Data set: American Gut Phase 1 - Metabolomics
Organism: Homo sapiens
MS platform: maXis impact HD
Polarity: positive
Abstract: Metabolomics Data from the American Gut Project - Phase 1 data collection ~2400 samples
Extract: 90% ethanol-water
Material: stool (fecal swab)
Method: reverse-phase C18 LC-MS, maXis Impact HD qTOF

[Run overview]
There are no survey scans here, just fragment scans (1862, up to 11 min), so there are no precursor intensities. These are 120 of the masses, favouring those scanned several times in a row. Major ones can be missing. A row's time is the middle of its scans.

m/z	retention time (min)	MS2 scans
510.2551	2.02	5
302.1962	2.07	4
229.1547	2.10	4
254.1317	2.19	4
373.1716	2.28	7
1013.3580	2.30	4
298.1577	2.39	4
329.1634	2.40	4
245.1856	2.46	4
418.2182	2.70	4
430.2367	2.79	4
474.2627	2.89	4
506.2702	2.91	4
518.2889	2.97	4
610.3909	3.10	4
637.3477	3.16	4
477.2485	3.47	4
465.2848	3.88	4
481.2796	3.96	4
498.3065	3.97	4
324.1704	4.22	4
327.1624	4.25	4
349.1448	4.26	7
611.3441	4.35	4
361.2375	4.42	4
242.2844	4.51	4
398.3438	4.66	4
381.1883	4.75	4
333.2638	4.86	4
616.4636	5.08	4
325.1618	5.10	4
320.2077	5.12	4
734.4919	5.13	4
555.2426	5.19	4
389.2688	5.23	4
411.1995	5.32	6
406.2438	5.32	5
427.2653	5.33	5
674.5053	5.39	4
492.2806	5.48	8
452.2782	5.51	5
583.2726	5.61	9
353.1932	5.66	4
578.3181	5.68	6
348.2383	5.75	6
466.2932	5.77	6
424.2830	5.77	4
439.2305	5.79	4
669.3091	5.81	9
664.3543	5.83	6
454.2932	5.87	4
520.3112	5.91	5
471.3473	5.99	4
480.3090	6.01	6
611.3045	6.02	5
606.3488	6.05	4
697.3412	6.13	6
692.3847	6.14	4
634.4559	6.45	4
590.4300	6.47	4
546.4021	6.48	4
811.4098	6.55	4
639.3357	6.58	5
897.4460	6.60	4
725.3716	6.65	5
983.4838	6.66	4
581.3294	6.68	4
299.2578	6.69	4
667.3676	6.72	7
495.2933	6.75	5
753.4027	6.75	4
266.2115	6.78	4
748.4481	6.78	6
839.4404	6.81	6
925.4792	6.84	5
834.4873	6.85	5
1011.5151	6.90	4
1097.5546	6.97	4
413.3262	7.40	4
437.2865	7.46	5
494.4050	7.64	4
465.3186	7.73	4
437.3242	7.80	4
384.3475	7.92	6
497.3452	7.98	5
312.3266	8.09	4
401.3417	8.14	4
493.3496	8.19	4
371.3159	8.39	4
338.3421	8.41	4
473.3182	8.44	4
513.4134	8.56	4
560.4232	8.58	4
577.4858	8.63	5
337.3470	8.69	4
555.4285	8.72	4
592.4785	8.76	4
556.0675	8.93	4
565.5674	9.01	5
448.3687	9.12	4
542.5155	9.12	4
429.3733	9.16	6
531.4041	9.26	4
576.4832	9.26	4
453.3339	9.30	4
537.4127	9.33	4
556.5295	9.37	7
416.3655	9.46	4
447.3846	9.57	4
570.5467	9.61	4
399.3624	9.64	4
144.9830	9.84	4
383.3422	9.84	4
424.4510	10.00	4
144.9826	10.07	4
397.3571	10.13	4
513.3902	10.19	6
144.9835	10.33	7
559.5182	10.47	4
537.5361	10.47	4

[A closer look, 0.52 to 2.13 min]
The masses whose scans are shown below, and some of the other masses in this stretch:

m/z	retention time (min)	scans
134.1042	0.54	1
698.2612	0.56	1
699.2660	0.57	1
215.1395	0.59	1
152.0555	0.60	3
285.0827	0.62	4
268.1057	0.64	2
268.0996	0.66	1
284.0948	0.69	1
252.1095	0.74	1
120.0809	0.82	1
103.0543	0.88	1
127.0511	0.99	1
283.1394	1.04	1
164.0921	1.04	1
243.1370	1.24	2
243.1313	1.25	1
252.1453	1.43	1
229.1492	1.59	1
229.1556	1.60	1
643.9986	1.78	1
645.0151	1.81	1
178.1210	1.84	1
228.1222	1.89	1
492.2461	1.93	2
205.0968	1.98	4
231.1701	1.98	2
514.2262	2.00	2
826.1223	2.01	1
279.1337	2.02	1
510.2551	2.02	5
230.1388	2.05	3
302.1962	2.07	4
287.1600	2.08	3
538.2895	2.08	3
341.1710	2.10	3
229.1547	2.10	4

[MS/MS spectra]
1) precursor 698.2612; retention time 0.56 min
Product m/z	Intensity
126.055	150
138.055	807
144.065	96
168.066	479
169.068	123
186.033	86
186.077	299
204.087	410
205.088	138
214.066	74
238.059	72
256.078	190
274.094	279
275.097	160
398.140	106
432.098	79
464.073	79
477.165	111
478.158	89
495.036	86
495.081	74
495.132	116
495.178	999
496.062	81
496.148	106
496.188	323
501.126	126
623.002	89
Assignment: Best ion formula, uncertain: C27H44N3O18+. Likely class: Organooxygen compounds.
Peaks: 496.188 C16H34NO16+ | 496.148 C15H30NO17+ | 432.098 C13H22NO15+ | 398.140 C13H24N3O11+ | 275.097 C8H19O10+ | 274.094 C14H14N2O4+• | 256.078 C6H14N3O8+ | 214.066 C4H12N3O7+ | 204.087 C8H14NO5+ | 168.066 C8H10NO3+ | 144.065 C6H10NO3+ | 138.055 C7H8NO2+ | 126.055 C6H8NO2+

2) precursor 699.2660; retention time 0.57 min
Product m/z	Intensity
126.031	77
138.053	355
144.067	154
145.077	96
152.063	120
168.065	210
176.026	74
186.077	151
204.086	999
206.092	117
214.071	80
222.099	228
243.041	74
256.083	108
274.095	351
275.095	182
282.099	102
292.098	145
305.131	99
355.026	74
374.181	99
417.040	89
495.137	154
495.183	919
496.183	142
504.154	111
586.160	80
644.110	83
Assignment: C27H44N3O18+; most likely C27H43N3O18 as [M+H]+. No structure assigned. What was isolated is the M+1 isotope of that ion.

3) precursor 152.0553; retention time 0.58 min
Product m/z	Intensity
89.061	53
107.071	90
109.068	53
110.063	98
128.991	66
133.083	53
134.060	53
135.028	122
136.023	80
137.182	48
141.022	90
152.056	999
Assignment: The ion is C4H10NO5+.

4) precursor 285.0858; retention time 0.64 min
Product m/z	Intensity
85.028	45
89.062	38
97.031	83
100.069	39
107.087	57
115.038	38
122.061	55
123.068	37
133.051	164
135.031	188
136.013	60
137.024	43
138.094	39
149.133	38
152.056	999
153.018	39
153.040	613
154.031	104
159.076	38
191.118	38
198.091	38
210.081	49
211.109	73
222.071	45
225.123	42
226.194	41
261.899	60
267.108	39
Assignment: Low-mass fragments fit 122.061 C7H8NO+. No confident formula. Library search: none.

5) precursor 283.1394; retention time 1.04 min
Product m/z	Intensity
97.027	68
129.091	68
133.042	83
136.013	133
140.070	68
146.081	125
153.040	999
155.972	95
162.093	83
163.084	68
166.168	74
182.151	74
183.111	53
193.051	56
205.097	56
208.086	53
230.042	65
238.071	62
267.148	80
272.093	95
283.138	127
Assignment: Low-mass fragments fit 146.081 C6H12NO3+, 129.091 C7H13O2+. Tentative formulas, best first: C12H19N4O4+ 0.09. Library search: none.

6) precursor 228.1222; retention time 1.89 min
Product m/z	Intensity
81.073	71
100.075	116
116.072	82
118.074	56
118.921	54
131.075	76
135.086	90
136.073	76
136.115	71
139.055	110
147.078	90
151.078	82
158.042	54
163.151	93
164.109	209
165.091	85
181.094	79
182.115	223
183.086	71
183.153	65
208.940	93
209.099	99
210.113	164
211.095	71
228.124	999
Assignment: Best ion formula, uncertain: C11H18NO4+.

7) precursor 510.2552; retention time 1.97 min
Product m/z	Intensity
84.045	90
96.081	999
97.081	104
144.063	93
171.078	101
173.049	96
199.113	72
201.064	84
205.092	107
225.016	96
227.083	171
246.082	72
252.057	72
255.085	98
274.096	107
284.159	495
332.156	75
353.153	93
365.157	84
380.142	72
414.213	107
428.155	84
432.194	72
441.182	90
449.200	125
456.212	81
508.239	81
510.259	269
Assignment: Low-mass fragments fit 96.081 C6H10N+, 84.045 C4H6NO+. No confident formula. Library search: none.

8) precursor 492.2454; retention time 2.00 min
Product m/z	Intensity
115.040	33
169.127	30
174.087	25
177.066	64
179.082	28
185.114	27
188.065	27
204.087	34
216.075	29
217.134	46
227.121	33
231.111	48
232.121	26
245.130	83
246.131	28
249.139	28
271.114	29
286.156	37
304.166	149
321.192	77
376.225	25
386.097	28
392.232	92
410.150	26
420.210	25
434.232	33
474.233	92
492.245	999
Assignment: Mass differences fit H2O to 474.233. Low-mass fragments fit 115.040 C5H7O3+. Tentative formulas, best first: C26H33F3N3O3+ 0.11. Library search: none.

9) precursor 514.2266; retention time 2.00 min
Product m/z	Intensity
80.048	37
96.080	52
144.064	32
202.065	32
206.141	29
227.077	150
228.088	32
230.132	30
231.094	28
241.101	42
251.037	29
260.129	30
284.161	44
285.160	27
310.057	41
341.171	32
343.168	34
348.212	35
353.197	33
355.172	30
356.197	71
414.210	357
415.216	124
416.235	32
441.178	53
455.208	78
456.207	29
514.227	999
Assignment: Low-mass fragments fit 144.064 C6H10NO3+, 96.080 C6H10N+. No confident formula. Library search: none.

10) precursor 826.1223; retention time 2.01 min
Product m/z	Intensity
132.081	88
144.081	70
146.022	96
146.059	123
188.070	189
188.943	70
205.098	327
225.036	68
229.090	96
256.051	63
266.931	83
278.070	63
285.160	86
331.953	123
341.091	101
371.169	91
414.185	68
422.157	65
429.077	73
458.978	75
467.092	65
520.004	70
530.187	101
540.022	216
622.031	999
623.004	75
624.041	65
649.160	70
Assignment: Low-mass fragments fit 144.081 C10H10N+, 132.081 C9H10N+. No confident formula. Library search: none.

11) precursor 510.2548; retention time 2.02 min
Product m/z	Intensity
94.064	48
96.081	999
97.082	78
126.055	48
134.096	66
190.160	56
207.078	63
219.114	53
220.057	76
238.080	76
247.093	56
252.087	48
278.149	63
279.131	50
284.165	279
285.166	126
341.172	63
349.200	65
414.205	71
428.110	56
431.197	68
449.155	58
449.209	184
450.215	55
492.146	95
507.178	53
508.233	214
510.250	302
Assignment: Low-mass fragments fit 134.096 C9H12N+, 96.081 C6H10N+. No confident formula. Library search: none.

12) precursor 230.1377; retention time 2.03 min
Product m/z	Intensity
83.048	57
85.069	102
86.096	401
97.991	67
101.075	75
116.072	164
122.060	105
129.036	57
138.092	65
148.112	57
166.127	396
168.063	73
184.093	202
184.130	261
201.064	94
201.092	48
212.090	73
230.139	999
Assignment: The ion is C11H20NO4+. This scan alone may not settle the call.

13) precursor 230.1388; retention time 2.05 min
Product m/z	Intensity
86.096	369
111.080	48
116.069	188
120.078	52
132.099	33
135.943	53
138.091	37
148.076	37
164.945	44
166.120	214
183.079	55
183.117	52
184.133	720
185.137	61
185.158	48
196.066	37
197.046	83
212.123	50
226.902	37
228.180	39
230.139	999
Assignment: C11H20NO4+; most likely C11H19NO4 as [M+H]+. No structure assigned. Likely class: Carboxylic acids and derivatives. This scan alone may not settle the call.
Ranked candidates for C11H19NO4 [M+H]+: 1-(5-carboxypentyl)pyrrolidine-2-carboxylic acid, O=C(O)CCCCCN1CCCC1C(=O)O: 0.44 | CC(C)CC(C(=O)O)N1CCCC1C(=O)O: 0.04 | other: 0.52
Peaks: 230.139 C11H20NO4+ precursor | 184.133 C10H18NO2+ (loss of CH2O2) | 148.076 C9H10NO+ | 138.091 C8H12NO+ (loss of C3H8O3) | 111.080 C7H11O+ | 86.096 C5H12N+

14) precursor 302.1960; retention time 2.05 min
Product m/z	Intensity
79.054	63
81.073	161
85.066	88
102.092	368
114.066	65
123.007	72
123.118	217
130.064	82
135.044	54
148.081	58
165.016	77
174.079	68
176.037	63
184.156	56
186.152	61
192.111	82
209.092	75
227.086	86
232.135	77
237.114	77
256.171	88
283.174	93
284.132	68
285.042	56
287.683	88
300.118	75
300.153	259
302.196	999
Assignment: Best ion formula, uncertain: C15H28NO5+.

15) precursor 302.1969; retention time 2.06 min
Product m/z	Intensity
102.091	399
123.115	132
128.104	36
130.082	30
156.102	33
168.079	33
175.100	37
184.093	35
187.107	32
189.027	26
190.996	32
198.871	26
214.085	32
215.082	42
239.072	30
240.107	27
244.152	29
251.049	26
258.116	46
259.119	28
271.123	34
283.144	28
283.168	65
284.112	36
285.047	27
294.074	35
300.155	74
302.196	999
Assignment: Best ion formula, uncertain: C15H28NO5+. This scan alone may not settle the call.
Ranked candidates for C15H27NO5 [M+H]+: CC1(C)CC(OC(=O)CCC(=O)O)CC(C)(C)N1CCO: 0.40 | CC1(C)CC(O)CC(C)(C)N1CCOC(=O)CCC(=O)O: 0.03 | other: 0.57
Peaks: 302.196 C15H28NO5+ precursor | 156.102 C8H14NO2+ | 102.091 C5H12NO+

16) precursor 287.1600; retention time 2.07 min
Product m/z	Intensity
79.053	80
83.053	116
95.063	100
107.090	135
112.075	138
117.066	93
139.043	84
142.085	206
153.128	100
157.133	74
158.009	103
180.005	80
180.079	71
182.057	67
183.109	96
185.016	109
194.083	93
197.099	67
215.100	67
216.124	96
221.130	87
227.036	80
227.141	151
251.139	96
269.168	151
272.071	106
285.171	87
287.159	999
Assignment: Mass differences fit 2 H2O to 251.139. No confident formula. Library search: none.

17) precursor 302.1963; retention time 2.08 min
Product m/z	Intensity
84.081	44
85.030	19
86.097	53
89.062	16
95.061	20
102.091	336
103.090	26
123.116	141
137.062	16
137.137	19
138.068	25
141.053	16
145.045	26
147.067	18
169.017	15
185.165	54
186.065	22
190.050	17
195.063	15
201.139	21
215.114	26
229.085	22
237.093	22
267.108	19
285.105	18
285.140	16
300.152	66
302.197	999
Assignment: Tentatively CC1(C)CC(OC(=O)CCC(=O)O)CC(C)(C)N1CCO (C15H27NO5, [M+H]+). This scan alone may not settle the call.
Ranked candidates for C15H27NO5 [M+H]+: CC1(C)CC(OC(=O)CCC(=O)O)CC(C)(C)N1CCO: 0.52 | CC1(C)CC(O)CC(C)(C)N1CCOC(=O)CCC(=O)O: 0.04 | CCON1C(C)(C)CC(OC(=O)CCC(=O)O)CC1(C)C: 0.03 | CC(O)N1C(C)(C)CC(OC(=O)CCC(=O)O)CC1(C)C: 0.03 | other: 0.38
Peaks: 302.197 C15H28NO5+ precursor | 123.116 C9H15+ | 102.091 C5H12NO+ | 86.097 C5H12N+ | 84.081 C5H10N+

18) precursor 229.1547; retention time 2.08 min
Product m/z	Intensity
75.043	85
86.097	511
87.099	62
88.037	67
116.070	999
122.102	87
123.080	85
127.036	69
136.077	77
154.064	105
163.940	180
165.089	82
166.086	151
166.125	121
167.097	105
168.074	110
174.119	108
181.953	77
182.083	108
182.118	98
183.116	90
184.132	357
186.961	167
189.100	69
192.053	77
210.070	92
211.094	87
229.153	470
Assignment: C11H21N2O3+; most likely C11H20N2O3 as [M+H]+. No structure assigned. Likely class: Carboxylic acids and derivatives.
Ranked candidates for C11H20N2O3 [M+H]+: H-Ile-Pro-OH, CCC(C)C(N)C(=O)N1CCCC1C(=O)O: 0.10 | Leucylproline, CC(C)CC(N)C(=O)N1CCCC1C(=O)O: 0.04 | other: 0.86
Peaks: 229.153 C11H21N2O3+ precursor | 184.132 C10H18NO2+ (loss of CH3NO) | 182.118 C10H16NO2+ (loss of CH5NO) | 166.086 C9H12NO2+ | 123.080 C8H11O+ | 116.070 C5H10NO2+ | 86.097 C5H12N+ | 75.043 C3H7O2+

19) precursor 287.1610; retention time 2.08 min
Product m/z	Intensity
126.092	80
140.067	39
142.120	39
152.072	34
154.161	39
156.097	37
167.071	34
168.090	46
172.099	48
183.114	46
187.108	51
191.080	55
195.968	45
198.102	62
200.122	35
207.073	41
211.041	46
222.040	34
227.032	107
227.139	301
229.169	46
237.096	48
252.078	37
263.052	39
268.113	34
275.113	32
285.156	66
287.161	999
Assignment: Mass differences fit C2H4O2 to 227.139. Low-mass fragments fit 167.071 C9H11O3+, 126.092 C7H12NO+. No confident formula. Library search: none.

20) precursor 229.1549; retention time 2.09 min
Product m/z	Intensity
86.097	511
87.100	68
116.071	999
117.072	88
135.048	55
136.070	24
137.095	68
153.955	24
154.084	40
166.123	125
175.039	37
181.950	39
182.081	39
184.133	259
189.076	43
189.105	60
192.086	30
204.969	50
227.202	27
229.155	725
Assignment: C11H21N2O3+; most likely C11H20N2O3 as [M+H]+. No structure assigned. Likely class: Carboxylic acids and derivatives. This scan alone may not settle the call.
Ranked candidates for C11H20N2O3 [M+H]+: H-Ile-Pro-OH, CCC(C)C(N)C(=O)N1CCCC1C(=O)O: 0.17 | Leucylproline, CC(C)CC(N)C(=O)N1CCCC1C(=O)O: 0.05 | other: 0.78
Peaks: 229.155 C11H21N2O3+ precursor | 184.133 C10H18NO2+ (loss of CH3NO) | 166.123 C10H16NO+ (loss of CH5NO2) | 137.095 C9H13O+ (loss of C2H8N2O2) | 116.071 C5H10NO2+ | 86.097 C5H12N+

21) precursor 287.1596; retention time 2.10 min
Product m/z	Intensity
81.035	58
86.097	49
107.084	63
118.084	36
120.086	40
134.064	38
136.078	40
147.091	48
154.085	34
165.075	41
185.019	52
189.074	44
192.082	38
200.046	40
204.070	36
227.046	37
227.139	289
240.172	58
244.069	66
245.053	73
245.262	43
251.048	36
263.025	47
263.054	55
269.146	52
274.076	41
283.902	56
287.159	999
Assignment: Best ion formula, uncertain: C13H23N2O5+.

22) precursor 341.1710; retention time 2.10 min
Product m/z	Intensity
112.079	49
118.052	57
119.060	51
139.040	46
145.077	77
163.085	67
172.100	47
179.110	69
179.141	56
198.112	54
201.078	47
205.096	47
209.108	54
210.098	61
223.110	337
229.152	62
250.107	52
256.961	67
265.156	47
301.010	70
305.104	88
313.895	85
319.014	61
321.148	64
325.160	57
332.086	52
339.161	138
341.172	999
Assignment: Mass differences fit C3H9NO2 to 250.107. Low-mass fragments fit 139.040 C7H7O3+, 119.060 C7H7N2+. No confident formula. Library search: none.

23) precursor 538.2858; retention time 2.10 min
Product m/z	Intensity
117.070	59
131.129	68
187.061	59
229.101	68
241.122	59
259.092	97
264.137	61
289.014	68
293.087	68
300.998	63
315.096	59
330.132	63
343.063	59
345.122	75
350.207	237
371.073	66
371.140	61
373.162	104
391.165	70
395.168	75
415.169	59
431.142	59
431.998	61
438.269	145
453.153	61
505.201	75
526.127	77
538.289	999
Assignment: Low-mass fragments fit 131.129 C5H15N4+, 117.070 C9H9+. No confident formula. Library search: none.

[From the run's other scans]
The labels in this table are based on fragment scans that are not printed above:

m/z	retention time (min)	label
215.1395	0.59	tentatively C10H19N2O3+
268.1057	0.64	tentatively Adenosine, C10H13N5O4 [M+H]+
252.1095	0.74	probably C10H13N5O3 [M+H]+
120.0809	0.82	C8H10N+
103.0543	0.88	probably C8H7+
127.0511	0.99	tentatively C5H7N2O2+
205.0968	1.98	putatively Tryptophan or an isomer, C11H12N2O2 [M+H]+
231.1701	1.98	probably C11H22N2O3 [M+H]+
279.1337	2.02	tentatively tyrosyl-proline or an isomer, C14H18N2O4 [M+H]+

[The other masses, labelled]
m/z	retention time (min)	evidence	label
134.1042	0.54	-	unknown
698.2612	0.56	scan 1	tentatively C27H44N3O18+
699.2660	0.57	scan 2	perhaps an isotope peak of C27H44N3O18+
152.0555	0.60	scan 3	probably C4H10NO5+
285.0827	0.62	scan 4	unknown
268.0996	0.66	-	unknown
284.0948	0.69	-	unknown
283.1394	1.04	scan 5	unknown
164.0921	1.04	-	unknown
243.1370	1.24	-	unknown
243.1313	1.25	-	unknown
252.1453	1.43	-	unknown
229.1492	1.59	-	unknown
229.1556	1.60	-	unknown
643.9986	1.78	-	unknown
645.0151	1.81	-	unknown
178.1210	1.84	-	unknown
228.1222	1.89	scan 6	tentatively C11H18NO4+
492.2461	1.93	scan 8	unknown
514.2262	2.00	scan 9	unknown
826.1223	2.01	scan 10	unknown
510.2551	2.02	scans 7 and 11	unknown
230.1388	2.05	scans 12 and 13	probably C11H19NO4 [M+H]+
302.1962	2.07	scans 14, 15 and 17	tentatively CC1(C)CC(OC(=O)CCC(=O)O)CC(C)(C)N1CCO, C15H27NO5 [M+H]+, usually a lab contaminant
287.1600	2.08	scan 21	tentatively C13H23N2O5+
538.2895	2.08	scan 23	unknown
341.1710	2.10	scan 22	unknown
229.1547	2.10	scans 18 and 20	probably C11H20N2O3 [M+H]+